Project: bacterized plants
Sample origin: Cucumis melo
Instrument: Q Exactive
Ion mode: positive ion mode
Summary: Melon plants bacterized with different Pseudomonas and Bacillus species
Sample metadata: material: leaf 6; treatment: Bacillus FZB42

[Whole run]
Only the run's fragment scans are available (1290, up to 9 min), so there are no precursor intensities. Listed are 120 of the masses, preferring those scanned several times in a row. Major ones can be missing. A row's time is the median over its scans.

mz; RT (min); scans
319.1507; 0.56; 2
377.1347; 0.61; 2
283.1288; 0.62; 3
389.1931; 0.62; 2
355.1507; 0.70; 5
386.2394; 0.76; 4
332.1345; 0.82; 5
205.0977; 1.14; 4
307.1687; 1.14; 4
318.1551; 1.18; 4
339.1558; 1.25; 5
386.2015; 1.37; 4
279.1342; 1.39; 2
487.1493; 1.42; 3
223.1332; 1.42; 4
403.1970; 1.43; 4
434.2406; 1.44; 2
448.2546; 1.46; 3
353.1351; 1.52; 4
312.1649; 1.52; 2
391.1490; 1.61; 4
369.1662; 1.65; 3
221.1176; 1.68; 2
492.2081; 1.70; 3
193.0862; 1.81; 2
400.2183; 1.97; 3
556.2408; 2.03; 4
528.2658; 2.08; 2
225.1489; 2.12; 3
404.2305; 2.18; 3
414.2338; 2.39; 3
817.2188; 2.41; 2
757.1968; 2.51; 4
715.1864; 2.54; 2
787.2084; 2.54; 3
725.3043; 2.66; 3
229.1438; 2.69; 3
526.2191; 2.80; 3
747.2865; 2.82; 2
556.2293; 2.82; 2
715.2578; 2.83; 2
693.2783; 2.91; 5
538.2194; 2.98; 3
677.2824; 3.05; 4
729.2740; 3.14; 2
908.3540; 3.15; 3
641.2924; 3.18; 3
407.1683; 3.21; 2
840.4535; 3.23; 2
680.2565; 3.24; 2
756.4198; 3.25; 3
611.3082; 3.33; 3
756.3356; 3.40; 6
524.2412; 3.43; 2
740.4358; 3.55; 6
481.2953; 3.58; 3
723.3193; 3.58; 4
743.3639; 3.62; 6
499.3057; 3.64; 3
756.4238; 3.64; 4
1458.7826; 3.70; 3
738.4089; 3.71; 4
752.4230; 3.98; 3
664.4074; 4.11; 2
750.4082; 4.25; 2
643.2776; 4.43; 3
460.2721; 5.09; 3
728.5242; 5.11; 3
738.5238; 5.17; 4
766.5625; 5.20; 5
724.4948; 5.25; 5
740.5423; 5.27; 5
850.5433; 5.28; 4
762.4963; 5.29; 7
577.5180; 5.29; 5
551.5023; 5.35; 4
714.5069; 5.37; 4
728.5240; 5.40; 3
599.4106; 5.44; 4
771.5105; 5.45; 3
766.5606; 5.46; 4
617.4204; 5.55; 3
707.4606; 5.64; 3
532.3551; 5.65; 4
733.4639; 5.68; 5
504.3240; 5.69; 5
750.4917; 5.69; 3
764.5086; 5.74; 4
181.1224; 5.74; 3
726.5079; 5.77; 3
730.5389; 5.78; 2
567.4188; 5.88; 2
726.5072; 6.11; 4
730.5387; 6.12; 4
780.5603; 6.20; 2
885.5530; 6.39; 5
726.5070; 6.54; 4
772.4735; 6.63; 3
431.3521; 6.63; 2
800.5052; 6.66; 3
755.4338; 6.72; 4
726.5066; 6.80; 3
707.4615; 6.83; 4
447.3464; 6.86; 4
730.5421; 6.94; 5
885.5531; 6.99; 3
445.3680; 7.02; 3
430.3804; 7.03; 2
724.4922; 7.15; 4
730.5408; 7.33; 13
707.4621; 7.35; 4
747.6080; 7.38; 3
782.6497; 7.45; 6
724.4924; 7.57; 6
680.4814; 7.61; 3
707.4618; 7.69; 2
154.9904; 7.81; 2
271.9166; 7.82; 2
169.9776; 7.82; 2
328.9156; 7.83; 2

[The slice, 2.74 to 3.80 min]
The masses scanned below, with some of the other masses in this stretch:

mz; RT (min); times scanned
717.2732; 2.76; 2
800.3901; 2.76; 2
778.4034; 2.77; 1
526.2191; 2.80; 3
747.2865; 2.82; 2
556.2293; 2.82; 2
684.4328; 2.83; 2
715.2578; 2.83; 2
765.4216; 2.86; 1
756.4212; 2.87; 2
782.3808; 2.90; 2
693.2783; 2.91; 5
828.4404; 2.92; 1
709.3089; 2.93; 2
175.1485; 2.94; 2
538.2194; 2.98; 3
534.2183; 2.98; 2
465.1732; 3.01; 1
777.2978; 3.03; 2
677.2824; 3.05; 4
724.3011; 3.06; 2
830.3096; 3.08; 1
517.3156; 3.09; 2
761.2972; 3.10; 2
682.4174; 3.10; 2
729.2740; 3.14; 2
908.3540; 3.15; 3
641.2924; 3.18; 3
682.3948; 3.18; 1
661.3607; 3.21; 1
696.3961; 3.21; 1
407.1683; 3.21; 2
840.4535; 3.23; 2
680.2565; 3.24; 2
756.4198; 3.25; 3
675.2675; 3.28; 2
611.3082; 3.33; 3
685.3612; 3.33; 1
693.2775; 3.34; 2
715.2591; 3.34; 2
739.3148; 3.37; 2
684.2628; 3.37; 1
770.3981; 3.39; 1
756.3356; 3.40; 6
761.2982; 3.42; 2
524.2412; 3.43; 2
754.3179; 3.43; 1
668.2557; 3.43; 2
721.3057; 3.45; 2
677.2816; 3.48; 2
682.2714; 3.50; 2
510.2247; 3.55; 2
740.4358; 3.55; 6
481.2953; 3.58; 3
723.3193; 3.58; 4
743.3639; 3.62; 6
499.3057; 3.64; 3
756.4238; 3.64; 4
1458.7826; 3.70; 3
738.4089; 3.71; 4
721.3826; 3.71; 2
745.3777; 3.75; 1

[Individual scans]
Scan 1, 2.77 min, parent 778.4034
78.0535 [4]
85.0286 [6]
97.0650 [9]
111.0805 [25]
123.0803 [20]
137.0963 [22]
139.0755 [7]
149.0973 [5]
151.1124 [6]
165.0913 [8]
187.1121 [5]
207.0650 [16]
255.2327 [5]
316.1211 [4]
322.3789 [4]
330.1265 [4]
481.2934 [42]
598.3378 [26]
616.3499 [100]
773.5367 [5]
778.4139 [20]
Tentative composition C40H60NO14+. Confidence 0.58.
Annotated peaks: 616.3499 C34H50NO9+ | 598.3378 C34H48NO8+ | 481.2934 C30H41O5+ | 330.1265 C25H16N+ | 255.2327 C16H31O2+ | 207.0650 C11H11O4+ | 187.1121 C13H15O+ | 165.0913 C10H13O2+ | 151.1124 C10H15O+ | 139.0755 C8H11O2+ | 137.0963 C9H13O+ | 123.0803 C8H11O+ | 111.0805 C7H11O+ | 97.0650 C6H9O+ | 85.0286 C4H5O2+

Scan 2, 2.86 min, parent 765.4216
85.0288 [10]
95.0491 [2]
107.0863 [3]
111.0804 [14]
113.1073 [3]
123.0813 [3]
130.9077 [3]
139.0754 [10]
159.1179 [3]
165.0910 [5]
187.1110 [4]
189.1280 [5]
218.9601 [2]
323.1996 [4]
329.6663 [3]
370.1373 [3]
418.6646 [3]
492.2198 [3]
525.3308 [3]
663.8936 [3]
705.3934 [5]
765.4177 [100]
Small ions: 113.1073 C6H13N2+, 111.0804 C7H11O+, 95.0491 C6H7O+, 85.0288 C4H5O2+. No confident formula. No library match.

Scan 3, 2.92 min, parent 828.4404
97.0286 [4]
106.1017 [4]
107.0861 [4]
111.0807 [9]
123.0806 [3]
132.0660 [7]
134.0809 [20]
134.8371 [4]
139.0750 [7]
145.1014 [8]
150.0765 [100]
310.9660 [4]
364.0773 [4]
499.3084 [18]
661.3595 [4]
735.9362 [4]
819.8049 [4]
Small ions: 145.1014 C11H13+, 134.0809 C5H12NO3+, 132.0660 C5H10NO3+, 111.0807 C7H11O+. No confident formula. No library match.

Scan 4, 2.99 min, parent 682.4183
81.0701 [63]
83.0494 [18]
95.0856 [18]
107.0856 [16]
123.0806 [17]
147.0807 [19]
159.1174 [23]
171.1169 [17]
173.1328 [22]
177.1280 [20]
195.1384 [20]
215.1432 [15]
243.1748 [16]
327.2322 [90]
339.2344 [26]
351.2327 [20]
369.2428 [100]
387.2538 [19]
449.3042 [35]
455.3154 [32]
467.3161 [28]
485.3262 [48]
C36H60NO11+; most likely C36H56O11 as [M+NH4]+. No structure assigned. Confidence 0.98. Class: Steroids and steroid derivatives.
Annotated peaks: 485.3262 C30H45O5+ | 455.3154 C29H43O4+ | 387.2538 C24H35O4+ | 369.2428 C24H33O3+ | 351.2327 C24H31O2+ | 327.2322 C22H31O2+ | 243.1748 C17H23O+ | 215.1432 C15H19O+ | 195.1384 C12H19O2+ | 177.1280 C12H17O+ | 173.1328 C13H17+ | 171.1169 C13H15+ | 159.1174 C12H15+ | 147.0807 C10H11O+ | 123.0806 C8H11O+ | 107.0856 C8H11+ | 95.0856 C7H11+ | 83.0494 C5H7O+ | 81.0701 C6H9+

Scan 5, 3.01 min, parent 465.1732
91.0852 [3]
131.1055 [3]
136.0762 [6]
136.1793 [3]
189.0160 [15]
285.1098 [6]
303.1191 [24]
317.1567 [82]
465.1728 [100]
C21H30NaO10+; most likely C21H30O10 as [M+Na]+. No structure assigned. This scan alone may not settle the call. Confidence 0.88.
Annotated peaks: 465.1728 C21H30NaO10+ (precursor) | 317.1567 C13H26NaO7+ | 285.1098 C15H18NaO4+ | 189.0160 C8H6NaO4+

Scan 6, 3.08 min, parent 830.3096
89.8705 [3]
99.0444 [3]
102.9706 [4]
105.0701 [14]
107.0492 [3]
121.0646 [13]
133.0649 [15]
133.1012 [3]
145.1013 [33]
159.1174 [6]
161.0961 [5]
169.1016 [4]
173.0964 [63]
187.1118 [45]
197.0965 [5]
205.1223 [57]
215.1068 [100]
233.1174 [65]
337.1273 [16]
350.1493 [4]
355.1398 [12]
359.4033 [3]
Small ions: 159.1174 C12H15+, 145.1013 C11H13+, 105.0701 C8H9+. No confident formula. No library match.

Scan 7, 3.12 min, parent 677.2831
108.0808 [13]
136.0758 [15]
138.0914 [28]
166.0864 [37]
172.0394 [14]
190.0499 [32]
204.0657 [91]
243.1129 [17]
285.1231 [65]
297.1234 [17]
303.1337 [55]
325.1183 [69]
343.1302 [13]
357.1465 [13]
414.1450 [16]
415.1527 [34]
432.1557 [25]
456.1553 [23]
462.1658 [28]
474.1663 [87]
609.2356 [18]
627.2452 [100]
C35H41N4O10+; most likely C35H40N4O10 as [M+H]+. No structure assigned. Confidence 0.99. Class: Tetrapyrroles and derivatives.
Annotated peaks: 627.2452 C34H35N4O8+ | 609.2356 C34H33N4O7+ | 474.1663 C26H24N3O6+ | 462.1658 C25H24N3O6+ | 456.1553 C26H22N3O5+ | 432.1557 C24H22N3O5+ | 414.1450 C24H20N3O4+ | 357.1465 C22H19N3O2+• | 343.1302 C18H19N2O5+ | 325.1183 C18H17N2O4+ | 303.1337 C16H19N2O4+ | 297.1234 C17H17N2O3+ | 285.1231 C16H17N2O3+ | 243.1129 C14H15N2O2+ | 204.0657 C11H10NO3+ | 190.0499 C10H8NO3+ | 172.0394 C10H6NO2+ | 166.0864 C9H12NO2+ | 138.0914 C8H12NO+ | 136.0758 C8H10NO+ | 108.0808 C7H10N+

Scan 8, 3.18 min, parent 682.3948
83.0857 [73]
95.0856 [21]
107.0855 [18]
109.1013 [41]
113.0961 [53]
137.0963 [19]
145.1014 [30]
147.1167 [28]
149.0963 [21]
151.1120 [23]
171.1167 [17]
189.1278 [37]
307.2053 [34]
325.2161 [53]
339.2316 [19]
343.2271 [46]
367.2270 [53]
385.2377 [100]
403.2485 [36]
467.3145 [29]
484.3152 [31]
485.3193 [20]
Small ions: 171.1167 C13H15+, 151.1120 C10H15O+, 149.0963 C10H13O+, 147.1167 C11H15+, 145.1014 C11H13+, 137.0963 C9H13O+, 113.0961 C7H13O+, 109.1013 C8H13+, 107.0855 C8H11+, 95.0856 C7H11+, 83.0857 C6H11+. Candidate ion formulas, none certain: C39H56NO9+, score 0.40; C32H61NO12P+, score 0.10. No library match.

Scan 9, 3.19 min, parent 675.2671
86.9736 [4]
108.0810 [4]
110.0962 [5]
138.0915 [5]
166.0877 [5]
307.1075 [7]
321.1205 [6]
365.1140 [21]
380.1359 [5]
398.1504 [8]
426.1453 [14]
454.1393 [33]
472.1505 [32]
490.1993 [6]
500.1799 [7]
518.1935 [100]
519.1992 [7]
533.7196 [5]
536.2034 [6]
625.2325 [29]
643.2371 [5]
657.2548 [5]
C35H39N4O10+; most likely C35H38N4O10 as [M+H]+. No structure assigned. Confidence 0.98. Class: Tetrapyrroles and derivatives.
Annotated peaks: 657.2548 C35H37N4O9+ | 625.2325 C34H33N4O8+ | 536.2034 C28H30N3O8+ | 518.1935 C28H28N3O7+ | 472.1505 C26H22N3O6+ | 454.1393 C26H20N3O5+ | 426.1453 C25H20N3O4+ | 398.1504 C24H20N3O3+ | 380.1359 C18H22NO8+ | 365.1140 C20H17N2O5+ | 321.1205 C14H17N4O5+ | 307.1075 C18H15N2O3+ | 138.0915 C8H12NO+ | 110.0962 C7H12N+

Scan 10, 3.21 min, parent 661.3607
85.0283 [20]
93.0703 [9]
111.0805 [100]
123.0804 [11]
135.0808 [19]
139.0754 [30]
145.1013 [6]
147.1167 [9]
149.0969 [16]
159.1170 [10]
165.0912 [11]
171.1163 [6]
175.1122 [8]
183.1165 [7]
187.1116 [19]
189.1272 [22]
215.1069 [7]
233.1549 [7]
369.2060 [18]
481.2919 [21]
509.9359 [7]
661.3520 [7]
Composition C36H53O11+; not identified further. Confidence 1.00. Class: Steroids and steroid derivatives.
Annotated peaks: 661.3520 C36H53O11+ (precursor) | 369.2060 C23H29O4+ | 215.1069 C14H15O2+ | 189.1272 C13H17O+ | 187.1116 C13H15O+ | 183.1165 C14H15+ | 175.1122 C12H15O+ | 171.1163 C13H15+ | 165.0912 C10H13O2+ | 159.1170 C12H15+ | 149.0969 C10H13O+ | 147.1167 C11H15+ | 145.1013 C11H13+ | 139.0754 C8H11O2+ | 135.0808 C9H11O+ | 123.0804 C8H11O+ | 111.0805 C7H11O+ | 93.0703 C7H9+ | 85.0283 C4H5O2+

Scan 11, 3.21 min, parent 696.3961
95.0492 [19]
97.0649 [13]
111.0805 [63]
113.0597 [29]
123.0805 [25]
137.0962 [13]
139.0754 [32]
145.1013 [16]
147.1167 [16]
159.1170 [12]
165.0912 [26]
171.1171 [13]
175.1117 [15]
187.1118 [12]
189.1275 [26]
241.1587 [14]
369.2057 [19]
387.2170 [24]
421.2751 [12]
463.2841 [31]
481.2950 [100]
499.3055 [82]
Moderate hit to arvenin III, OC1C(O)C(CO)OC(OC2CC3C(=CCC4C3(C)C(=O)CC3(C)C(C(C)(O)C(=O)C=CC(C)(C)O)C(O)CC43C)C(C)(C)C2=O)C1O; C36H54O12 as [M+NH4]+. The formula is firmer than the structure. Belongs to Lipids and lipid-like molecules > Steroids and steroid derivatives.
Annotated peaks: 499.3055 C30H43O6+ | 387.2170 C23H31O5+ | 369.2057 C23H29O4+ | 241.1587 C17H21O+ | 189.1275 C13H17O+ | 187.1118 C13H15O+ | 175.1117 C12H15O+ | 171.1171 C13H15+ | 159.1170 C12H15+ | 147.1167 C11H15+ | 145.1013 C11H13+ | 139.0754 C8H11O2+ | 137.0962 C9H13O+ | 123.0805 C8H11O+ | 113.0597 C6H9O2+ | 111.0805 C7H11O+ | 97.0649 C6H9O+ | 95.0492 C6H7O+

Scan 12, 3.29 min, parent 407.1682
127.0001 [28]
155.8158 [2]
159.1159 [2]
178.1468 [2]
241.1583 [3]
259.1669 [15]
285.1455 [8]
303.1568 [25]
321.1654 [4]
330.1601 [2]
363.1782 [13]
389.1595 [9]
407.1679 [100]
C19H28NaO8+; most likely C19H28O8 as [M+Na]+. No structure assigned. Confidence 1.00.
Annotated peaks: 407.1679 C19H28NaO8+ (precursor) | 363.1782 C18H28NaO6+ | 303.1568 C16H24NaO4+ | 285.1455 C16H22NaO3+ | 259.1669 C15H24NaO2+ | 241.1583 C17H21O+ | 127.0001 C3H4NaO4+

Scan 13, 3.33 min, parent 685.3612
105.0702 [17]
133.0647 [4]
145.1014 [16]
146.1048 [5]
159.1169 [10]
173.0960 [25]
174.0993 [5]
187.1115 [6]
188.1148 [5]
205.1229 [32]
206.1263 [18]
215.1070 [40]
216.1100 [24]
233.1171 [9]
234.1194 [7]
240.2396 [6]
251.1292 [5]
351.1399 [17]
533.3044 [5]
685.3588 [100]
Small ions: 159.1169 C12H15+, 145.1014 C11H13+, 105.0702 C8H9+. No confident formula. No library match.

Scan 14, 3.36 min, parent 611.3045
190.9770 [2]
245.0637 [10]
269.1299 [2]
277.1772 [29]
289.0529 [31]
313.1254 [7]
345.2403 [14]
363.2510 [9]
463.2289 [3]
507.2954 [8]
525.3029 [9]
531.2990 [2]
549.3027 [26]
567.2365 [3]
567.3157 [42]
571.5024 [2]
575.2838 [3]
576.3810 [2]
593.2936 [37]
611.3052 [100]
C29H48NaO12+; most likely C29H48O12 as [M+Na]+. No structure assigned. Confidence 0.98. Class: Prenol lipids.
Annotated peaks: 611.3052 C29H48NaO12+ (precursor) | 593.2936 C29H46NaO11+ | 567.3157 C28H48NaO10+ | 549.3027 C28H46NaO9+ | 525.3029 C26H46NaO9+ | 463.2289 C23H36NaO8+ | 363.2510 C20H36NaO4+ | 345.2403 C20H34NaO3+ | 313.1254 C13H22NaO7+ | 289.0529 C9H14NaO9+ | 277.1772 C15H26NaO3+ | 245.0637 C8H14NaO7+

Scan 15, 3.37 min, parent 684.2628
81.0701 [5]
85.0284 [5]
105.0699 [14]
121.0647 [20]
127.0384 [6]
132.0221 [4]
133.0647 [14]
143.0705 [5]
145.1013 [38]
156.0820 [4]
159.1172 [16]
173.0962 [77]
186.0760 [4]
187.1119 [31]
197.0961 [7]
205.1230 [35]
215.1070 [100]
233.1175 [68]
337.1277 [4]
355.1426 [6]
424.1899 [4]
Small ions: 159.1172 C12H15+, 145.1013 C11H13+, 121.0647 C8H9O+, 105.0699 C8H9+, 85.0284 C4H5O2+. No confident formula. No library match.

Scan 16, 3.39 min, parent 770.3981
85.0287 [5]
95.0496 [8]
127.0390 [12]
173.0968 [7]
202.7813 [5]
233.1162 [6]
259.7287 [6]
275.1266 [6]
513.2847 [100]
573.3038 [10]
C38H60NO15+; most likely C38H56O15 as [M+NH4]+. No structure assigned. This scan alone may not settle the call. Confidence 0.79.
Annotated peaks: 573.3038 C32H45O9+ | 513.2847 C30H41O7+ | 173.0968 C12H13O+ | 127.0390 C6H7O3+ | 95.0496 C6H7O+ | 85.0287 C4H5O2+

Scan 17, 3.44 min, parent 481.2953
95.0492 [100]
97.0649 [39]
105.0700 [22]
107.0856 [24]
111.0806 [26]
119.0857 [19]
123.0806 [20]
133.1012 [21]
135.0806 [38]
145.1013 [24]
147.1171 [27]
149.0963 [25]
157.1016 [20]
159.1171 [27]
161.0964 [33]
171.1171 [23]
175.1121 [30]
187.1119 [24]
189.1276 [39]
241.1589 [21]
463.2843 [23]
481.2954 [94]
Composition C30H41O5+; not identified further. Confidence 1.00. Class: Steroids and steroid derivatives.
Annotated peaks: 481.2954 C30H41O5+ (precursor) | 463.2843 C30H39O4+ | 241.1589 C17H21O+ | 189.1276 C13H17O+ | 187.1119 C13H15O+ | 175.1121 C12H15O+ | 171.1171 C13H15+ | 161.0964 C11H13O+ | 159.1171 C12H15+ | 157.1016 C12H13+ | 149.0963 C10H13O+ | 147.1171 C11H15+ | 145.1013 C11H13+ | 135.0806 C9H11O+ | 133.1012 C10H13+ | 123.0806 C8H11O+ | 119.0857 C9H11+ | 111.0806 C7H11O+ | 107.0856 C8H11+ | 105.0700 C8H9+ | 97.0649 C6H9O+ | 95.0492 C6H7O+

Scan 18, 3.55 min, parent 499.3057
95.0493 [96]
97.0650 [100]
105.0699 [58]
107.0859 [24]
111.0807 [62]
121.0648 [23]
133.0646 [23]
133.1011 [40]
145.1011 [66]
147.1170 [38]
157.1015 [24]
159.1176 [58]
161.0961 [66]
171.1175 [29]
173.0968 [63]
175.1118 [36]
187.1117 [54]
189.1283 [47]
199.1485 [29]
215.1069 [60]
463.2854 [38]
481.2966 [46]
Composition C30H43O6+; not identified further. Confidence 1.00. Class: Steroids and steroid derivatives.
Annotated peaks: 481.2966 C30H41O5+ | 463.2854 C30H39O4+ | 215.1069 C14H15O2+ | 199.1485 C15H19+ | 189.1283 C13H17O+ | 187.1117 C13H15O+ | 175.1118 C12H15O+ | 173.0968 C12H13O+ | 171.1175 C13H15+ | 161.0961 C11H13O+ | 159.1176 C12H15+ | 157.1015 C12H13+ | 147.1170 C11H15+ | 145.1011 C11H13+ | 133.1011 C10H13+ | 133.0646 C9H9O+ | 121.0648 C8H9O+ | 111.0807 C7H11O+ | 107.0859 C8H11+ | 105.0699 C8H9+ | 97.0650 C6H9O+ | 95.0493 C6H7O+

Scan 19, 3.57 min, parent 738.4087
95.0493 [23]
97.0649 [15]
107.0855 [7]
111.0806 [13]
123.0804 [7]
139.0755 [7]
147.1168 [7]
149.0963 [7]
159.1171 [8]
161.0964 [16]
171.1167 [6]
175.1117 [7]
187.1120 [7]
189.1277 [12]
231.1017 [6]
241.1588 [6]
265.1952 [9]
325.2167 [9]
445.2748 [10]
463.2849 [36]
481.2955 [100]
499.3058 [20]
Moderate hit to Cucurbitacin B 2-O-beta-D-glucoside, O(C1CC2C(=CCC3C2(C)C(=O)CC2(C)C(C(C)(O)C(=O)C=CC(C)(C)OC(C)=O)C(O)CC32C)C(C)(C)C1=O)C1OC(CO)C(O)C(O)C1O; C38H56O13 as [M+NH4]+. The formula is firmer than the structure. (Steroids and steroid derivatives).
Annotated peaks: 481.2955 C30H41O5+ | 325.2167 C22H29O2+ | 265.1952 C20H25+ | 241.1588 C17H21O+ | 231.1017 C14H15O3+ | 189.1277 C13H17O+ | 187.1120 C13H15O+ | 175.1117 C12H15O+ | 171.1167 C13H15+ | 161.0964 C11H13O+ | 159.1171 C12H15+ | 149.0963 C10H13O+ | 147.1168 C11H15+ | 139.0755 C8H11O2+ | 123.0804 C8H11O+ | 111.0806 C7H11O+ | 107.0855 C8H11+ | 97.0649 C6H9O+ | 95.0493 C6H7O+

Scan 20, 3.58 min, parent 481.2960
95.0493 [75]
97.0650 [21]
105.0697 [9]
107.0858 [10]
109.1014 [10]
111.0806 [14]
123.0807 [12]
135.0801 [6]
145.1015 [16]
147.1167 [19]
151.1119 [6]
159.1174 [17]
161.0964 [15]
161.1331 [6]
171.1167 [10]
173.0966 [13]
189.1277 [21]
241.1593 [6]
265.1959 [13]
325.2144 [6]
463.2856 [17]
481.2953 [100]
Composition C30H41O5+; not identified further. Confidence 1.00. Class: Steroids and steroid derivatives.
Annotated peaks: 481.2953 C30H41O5+ (precursor) | 463.2856 C30H39O4+ | 265.1959 C20H25+ | 241.1593 C17H21O+ | 189.1277 C13H17O+ | 173.0966 C12H13O+ | 171.1167 C13H15+ | 161.1331 C12H17+ | 161.0964 C11H13O+ | 159.1174 C12H15+ | 151.1119 C10H15O+ | 147.1167 C11H15+ | 145.1015 C11H13+ | 135.0801 C9H11O+ | 123.0807 C8H11O+ | 111.0806 C7H11O+ | 109.1014 C8H13+ | 107.0858 C8H11+ | 105.0697 C8H9+ | 97.0650 C6H9O+ | 95.0493 C6H7O+

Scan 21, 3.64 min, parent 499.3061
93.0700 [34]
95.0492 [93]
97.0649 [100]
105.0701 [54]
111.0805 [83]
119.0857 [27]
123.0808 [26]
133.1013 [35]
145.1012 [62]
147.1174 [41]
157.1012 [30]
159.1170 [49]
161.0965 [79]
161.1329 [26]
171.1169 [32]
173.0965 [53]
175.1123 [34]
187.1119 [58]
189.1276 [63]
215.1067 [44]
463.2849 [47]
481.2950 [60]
Composition C30H43O6+; not identified further. Confidence 1.00. Class: Steroids and steroid derivatives.
Annotated peaks: 481.2950 C30H41O5+ | 463.2849 C30H39O4+ | 215.1067 C14H15O2+ | 189.1276 C13H17O+ | 187.1119 C13H15O+ | 175.1123 C12H15O+ | 173.0965 C12H13O+ | 171.1169 C13H15+ | 161.1329 C12H17+ | 161.0965 C11H13O+ | 159.1170 C12H15+ | 157.1012 C12H13+ | 147.1174 C11H15+ | 145.1012 C11H13+ | 133.1013 C10H13+ | 123.0808 C8H11O+ | 119.0857 C9H11+ | 111.0805 C7H11O+ | 105.0701 C8H9+ | 97.0649 C6H9O+ | 95.0492 C6H7O+ | 93.0700 C7H9+

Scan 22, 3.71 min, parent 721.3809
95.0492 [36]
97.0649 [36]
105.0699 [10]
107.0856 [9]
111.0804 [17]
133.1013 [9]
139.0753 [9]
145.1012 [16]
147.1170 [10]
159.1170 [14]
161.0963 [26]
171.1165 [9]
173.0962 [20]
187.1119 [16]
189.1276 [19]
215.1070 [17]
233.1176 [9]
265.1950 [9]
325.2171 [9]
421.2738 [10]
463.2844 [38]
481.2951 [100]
Comes out with scan 19, and the two masses fit one molecule, C38H56O13, as [M+NH4]+ there and [M+H]+ here. Putatively Cucurbitacin B 2-O-beta-D-glucoside (C38H56O13, [M+H]+): CC(=O)OC(C)(C)C=CC(=O)C(C)(O)C1C(O)CC2(C)C3CC=C4C(CC(OC5OC(CO)C(O)C(O)C5O)C(=O)C4(C)C)C3(C)C(=O)CC12C No standard was run, so an isomer is possible. (Steroids and steroid derivatives).
Annotated peaks: 481.2951 C30H41O5+ | 463.2844 C30H39O4+ | 421.2738 C28H37O3+ | 325.2171 C22H29O2+ | 265.1950 C20H25+ | 189.1276 C13H17O+ | 187.1119 C13H15O+ | 173.0962 C12H13O+ | 171.1165 C13H15+ | 161.0963 C11H13O+ | 159.1170 C12H15+ | 147.1170 C11H15+ | 145.1012 C11H13+ | 139.0753 C8H11O2+ | 133.1013 C10H13+ | 111.0804 C7H11O+ | 107.0856 C8H11+ | 105.0699 C8H9+ | 97.0649 C6H9O+ | 95.0492 C6H7O+

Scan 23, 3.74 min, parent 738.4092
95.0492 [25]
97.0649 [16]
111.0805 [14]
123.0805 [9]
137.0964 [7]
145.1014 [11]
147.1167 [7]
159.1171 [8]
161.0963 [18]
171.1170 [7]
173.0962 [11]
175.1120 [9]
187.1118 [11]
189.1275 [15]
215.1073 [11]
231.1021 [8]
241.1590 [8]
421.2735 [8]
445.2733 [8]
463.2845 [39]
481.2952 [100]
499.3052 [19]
Elutes with scan 22, and together they fit one molecule, C38H56O13, as [M+H]+ there and [M+NH4]+ here. Tentative: Cucurbitacin B 2-O-beta-D-glucoside (C38H56O13, [M+NH4]+), CC(=O)OC(C)(C)C=CC(=O)C(C)(O)C1C(O)CC2(C)C3CC=C4C(CC(OC5OC(CO)C(O)C(O)C5O)C(=O)C4(C)C)C3(C)C(=O)CC12C, or a close isomer. Compound class: Lipids and lipid-like molecules / Steroids and steroid derivatives.
Annotated peaks: 481.2952 C30H41O5+ | 421.2735 C28H37O3+ | 241.1590 C17H21O+ | 231.1021 C14H15O3+ | 189.1275 C13H17O+ | 187.1118 C13H15O+ | 175.1120 C12H15O+ | 171.1170 C13H15+ | 161.0963 C11H13O+ | 159.1171 C12H15+ | 147.1167 C11H15+ | 145.1014 C11H13+ | 137.0964 C9H13O+ | 123.0805 C8H11O+ | 111.0805 C7H11O+ | 97.0649 C6H9O+ | 95.0492 C6H7O+

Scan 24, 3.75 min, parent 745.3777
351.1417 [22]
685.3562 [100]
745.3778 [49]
Likely Arvenin II, CC(=O)OC(C)(C)CCC(=O)C(C)(O)C1C(O)CC2(C)C3CC=C4C(CC(OC5OC(CO)C(O)C(O)C5O)C(=O)C4(C)C)C3(C)C(=O)CC12C or a close isomer (C38H58O13, [M+Na]+). Confidence 0.79. Class: Steroids and steroid derivatives.
Possible structures for C38H58O13 [M+Na]+ (probability): Arvenin II, CC(=O)OC(C)(C)CCC(=O)C(C)(O)C1C(O)CC2(C)C3CC=C4C(CC(OC5OC(CO)C(O)C(O)C5O)C(=O)C4(C)C)C3(C)C(=O)CC12C: 0.45 | none of these: 0.55
Annotated peaks: 745.3778 C38H58NaO13+ (precursor) | 685.3562 C36H54NaO11+ | 351.1417 C16H24NaO7+

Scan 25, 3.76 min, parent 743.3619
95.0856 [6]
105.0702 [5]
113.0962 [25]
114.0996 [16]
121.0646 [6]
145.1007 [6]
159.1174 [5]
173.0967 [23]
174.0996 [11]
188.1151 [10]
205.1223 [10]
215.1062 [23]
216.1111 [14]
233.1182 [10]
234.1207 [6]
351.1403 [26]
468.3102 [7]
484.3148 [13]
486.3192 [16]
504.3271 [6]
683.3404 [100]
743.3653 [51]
Comes out with scan 19, and together they fit one molecule, C38H56O13, as [M+NH4]+ there and [M+Na]+ here. That would make the ion C38H56NaO13+.
Possible structures for C38H56O13 [M+Na]+ (probability): Cucurbitacin B 2-O-beta-D-glucoside, CC(=O)OC(C)(C)C=CC(=O)C(C)(O)C1C(O)CC2(C)C3CC=C4C(CC(OC5OC(CO)C(O)C(O)C5O)C(=O)C4(C)C)C3(C)C(=O)CC12C: 0.14 | none of these: 0.86
Annotated peaks: 743.3653 C38H56NaO13+ (precursor) | 683.3404 C36H52NaO11+ | 486.3192 C26H46O8+• | 484.3148 C28H45NaO5+• | 351.1403 C16H24NaO7+ | 233.1182 C14H17O3+ | 215.1062 C14H15O2+ | 205.1223 C13H17O2+ | 173.0967 C12H13O+ | 159.1174 C12H15+ | 145.1007 C11H13+ | 121.0646 C8H9O+ | 113.0962 C7H13O+ | 105.0702 C8H9+ | 95.0856 C7H11+

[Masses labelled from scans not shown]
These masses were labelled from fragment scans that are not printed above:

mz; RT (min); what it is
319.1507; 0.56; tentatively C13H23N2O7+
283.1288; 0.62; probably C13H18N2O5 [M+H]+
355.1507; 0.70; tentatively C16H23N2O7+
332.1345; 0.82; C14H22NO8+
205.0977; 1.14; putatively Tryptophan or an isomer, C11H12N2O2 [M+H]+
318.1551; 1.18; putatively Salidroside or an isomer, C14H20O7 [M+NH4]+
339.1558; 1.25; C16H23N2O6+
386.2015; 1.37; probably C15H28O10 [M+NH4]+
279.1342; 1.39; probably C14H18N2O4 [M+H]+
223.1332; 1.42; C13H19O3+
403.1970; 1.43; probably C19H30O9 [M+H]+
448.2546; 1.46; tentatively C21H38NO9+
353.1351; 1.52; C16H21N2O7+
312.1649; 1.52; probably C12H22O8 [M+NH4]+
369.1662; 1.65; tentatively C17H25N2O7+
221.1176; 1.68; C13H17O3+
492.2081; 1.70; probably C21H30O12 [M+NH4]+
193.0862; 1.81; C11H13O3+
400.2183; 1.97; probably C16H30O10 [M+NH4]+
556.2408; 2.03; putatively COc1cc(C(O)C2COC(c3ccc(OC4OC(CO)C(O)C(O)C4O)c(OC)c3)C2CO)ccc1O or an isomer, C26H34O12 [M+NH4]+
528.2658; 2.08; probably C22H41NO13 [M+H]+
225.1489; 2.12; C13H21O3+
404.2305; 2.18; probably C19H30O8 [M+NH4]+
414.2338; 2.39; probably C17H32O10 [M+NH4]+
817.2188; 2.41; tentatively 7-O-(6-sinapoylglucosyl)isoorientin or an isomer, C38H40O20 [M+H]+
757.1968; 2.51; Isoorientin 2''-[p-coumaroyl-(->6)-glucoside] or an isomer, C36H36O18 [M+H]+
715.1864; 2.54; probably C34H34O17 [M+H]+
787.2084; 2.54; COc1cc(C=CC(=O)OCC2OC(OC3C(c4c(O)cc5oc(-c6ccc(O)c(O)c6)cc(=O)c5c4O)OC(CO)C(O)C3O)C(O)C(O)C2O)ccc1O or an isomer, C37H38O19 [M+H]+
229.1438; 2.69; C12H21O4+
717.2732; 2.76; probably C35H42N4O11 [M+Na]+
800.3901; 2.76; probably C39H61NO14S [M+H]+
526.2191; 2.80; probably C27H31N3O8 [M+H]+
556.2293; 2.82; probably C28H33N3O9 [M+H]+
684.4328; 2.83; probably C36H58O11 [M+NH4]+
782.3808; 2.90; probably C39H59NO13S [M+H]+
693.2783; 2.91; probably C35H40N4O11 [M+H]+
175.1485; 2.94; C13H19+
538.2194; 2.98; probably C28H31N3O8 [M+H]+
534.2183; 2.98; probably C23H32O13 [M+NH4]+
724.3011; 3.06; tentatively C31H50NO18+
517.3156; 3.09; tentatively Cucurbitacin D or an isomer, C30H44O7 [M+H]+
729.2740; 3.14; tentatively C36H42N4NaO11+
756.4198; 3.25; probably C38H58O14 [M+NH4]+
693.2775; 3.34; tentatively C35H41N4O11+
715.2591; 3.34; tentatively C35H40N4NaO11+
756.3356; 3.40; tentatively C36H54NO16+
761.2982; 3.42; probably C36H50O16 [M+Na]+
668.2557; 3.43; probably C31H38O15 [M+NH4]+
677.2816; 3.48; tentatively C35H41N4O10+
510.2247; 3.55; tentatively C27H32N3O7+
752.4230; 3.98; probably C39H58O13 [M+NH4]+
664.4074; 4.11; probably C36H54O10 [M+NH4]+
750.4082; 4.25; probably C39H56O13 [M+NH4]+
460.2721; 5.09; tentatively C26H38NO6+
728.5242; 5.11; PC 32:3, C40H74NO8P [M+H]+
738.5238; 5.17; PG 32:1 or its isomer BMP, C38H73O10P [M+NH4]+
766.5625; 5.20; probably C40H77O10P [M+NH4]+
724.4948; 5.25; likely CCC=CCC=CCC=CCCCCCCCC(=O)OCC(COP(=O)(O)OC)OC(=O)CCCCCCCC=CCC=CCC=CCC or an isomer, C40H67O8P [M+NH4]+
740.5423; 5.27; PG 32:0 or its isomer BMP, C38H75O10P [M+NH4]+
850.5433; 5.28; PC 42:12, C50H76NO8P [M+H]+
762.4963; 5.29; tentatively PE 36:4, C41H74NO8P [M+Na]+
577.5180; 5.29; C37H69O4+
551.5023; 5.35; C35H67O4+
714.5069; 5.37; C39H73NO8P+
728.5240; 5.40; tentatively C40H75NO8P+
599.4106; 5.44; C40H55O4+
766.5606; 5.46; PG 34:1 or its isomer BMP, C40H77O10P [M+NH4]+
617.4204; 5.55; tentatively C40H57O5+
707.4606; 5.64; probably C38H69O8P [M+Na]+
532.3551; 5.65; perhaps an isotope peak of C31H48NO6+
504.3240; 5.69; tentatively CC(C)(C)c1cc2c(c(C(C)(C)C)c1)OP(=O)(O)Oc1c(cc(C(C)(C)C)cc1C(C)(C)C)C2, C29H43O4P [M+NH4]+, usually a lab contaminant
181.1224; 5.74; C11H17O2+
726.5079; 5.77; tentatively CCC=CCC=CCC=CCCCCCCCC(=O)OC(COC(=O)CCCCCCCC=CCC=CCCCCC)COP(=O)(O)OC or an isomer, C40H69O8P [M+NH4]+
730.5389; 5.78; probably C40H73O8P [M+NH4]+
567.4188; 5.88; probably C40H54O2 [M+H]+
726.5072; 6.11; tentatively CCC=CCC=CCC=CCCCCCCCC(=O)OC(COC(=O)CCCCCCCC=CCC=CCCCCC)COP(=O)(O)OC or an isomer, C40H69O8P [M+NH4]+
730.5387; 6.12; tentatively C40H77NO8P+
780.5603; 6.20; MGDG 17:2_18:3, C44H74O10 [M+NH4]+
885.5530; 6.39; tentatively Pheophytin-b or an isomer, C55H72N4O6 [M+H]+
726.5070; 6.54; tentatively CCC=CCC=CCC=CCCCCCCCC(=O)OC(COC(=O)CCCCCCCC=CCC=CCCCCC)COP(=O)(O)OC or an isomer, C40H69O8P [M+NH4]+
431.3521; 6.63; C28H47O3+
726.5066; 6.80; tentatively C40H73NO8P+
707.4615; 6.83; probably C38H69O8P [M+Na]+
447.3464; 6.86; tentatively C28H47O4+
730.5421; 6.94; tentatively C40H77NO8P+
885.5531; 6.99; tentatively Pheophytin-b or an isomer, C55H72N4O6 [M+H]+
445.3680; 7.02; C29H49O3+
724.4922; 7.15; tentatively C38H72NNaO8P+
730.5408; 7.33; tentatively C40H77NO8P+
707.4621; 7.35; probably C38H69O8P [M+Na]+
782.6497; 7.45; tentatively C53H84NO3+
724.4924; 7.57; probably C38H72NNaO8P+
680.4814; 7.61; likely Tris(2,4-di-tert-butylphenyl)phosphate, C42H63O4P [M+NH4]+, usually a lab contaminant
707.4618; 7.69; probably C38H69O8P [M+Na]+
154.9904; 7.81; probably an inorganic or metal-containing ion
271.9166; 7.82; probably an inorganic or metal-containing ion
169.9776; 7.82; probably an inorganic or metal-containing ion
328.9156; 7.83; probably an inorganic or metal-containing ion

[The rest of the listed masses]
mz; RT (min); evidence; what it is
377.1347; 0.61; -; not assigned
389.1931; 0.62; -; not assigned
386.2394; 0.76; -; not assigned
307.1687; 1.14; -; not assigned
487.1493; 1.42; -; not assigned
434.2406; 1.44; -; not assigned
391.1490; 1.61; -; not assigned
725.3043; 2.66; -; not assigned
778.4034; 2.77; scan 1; tentatively C40H60NO14+
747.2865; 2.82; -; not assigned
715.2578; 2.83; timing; probably [M+Na]+ of the molecule that gives 693.2783 (C35H40N4O11)
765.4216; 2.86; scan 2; not assigned
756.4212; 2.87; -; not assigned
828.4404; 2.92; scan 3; not assigned
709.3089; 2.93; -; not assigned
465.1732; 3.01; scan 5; probably C21H30O10 [M+Na]+
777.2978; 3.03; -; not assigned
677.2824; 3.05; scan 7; probably C35H40N4O10 [M+H]+
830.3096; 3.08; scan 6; not assigned
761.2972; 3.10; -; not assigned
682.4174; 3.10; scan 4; probably C36H56O11 [M+NH4]+
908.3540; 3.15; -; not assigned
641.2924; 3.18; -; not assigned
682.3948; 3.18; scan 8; not assigned
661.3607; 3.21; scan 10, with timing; probably [M+H-H2O]+ of the molecule that gives 696.3961 (tentatively arvenin III or an isomer)
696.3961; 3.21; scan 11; tentatively arvenin III or an isomer, C36H54O12 [M+NH4]+
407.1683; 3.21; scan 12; probably C19H28O8 [M+Na]+
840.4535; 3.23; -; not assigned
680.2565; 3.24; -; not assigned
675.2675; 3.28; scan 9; probably C35H38N4O10 [M+H]+
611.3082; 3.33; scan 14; probably C29H48O12 [M+Na]+
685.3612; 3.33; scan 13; not assigned
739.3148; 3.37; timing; probably [M+H]+ of the molecule that gives 761.2982 (C36H50O16)
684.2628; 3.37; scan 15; not assigned
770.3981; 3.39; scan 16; probably C38H56O15 [M+NH4]+
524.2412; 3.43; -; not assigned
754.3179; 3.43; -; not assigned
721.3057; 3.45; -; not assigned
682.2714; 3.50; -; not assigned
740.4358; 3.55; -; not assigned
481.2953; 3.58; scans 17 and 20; C30H41O5+
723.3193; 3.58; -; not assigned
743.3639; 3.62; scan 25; tentatively C38H56NaO13+
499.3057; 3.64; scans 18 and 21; C30H43O6+
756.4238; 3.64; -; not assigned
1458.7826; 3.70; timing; probably [2M+NH4]+ of the molecule that gives 721.3826 (putatively Cucurbitacin B 2-O-beta-D-glucoside or an isomer)
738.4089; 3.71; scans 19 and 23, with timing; probably [M+NH4]+ of the molecule that gives 721.3826 (putatively Cucurbitacin B 2-O-beta-D-glucoside or an isomer)
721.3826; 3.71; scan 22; putatively Cucurbitacin B 2-O-beta-D-glucoside or an isomer, C38H56O13 [M+H]+
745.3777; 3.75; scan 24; likely Arvenin II or an isomer, C38H58O13 [M+Na]+
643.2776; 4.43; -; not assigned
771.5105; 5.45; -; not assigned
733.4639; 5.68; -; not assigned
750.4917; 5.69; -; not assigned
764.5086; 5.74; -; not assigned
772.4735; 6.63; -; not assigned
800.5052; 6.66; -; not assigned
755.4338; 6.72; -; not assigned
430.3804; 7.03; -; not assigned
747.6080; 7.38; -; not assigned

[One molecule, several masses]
- At 2.91 min, 2 masses probably come from one molecule, C35H40N4O11: 693.2783 [M+H]+ and 715.2578 [M+Na]+.
- At 3.21 min, 2 masses probably come from one molecule, tentatively arvenin III or an isomer (C36H54O12): 696.3961 [M+NH4]+ and 661.3607 [M+H-H2O]+.
- At 3.42 min, 2 masses probably come from one molecule, C36H50O16: 761.2982 [M+Na]+ and 739.3148 [M+H]+.
- At 3.71 min, 3 masses probably come from one molecule, putatively Cucurbitacin B 2-O-beta-D-glucoside or an isomer (C38H56O13): 721.3826 [M+H]+, 738.4089 [M+NH4]+ and 1458.7826 [2M+NH4]+.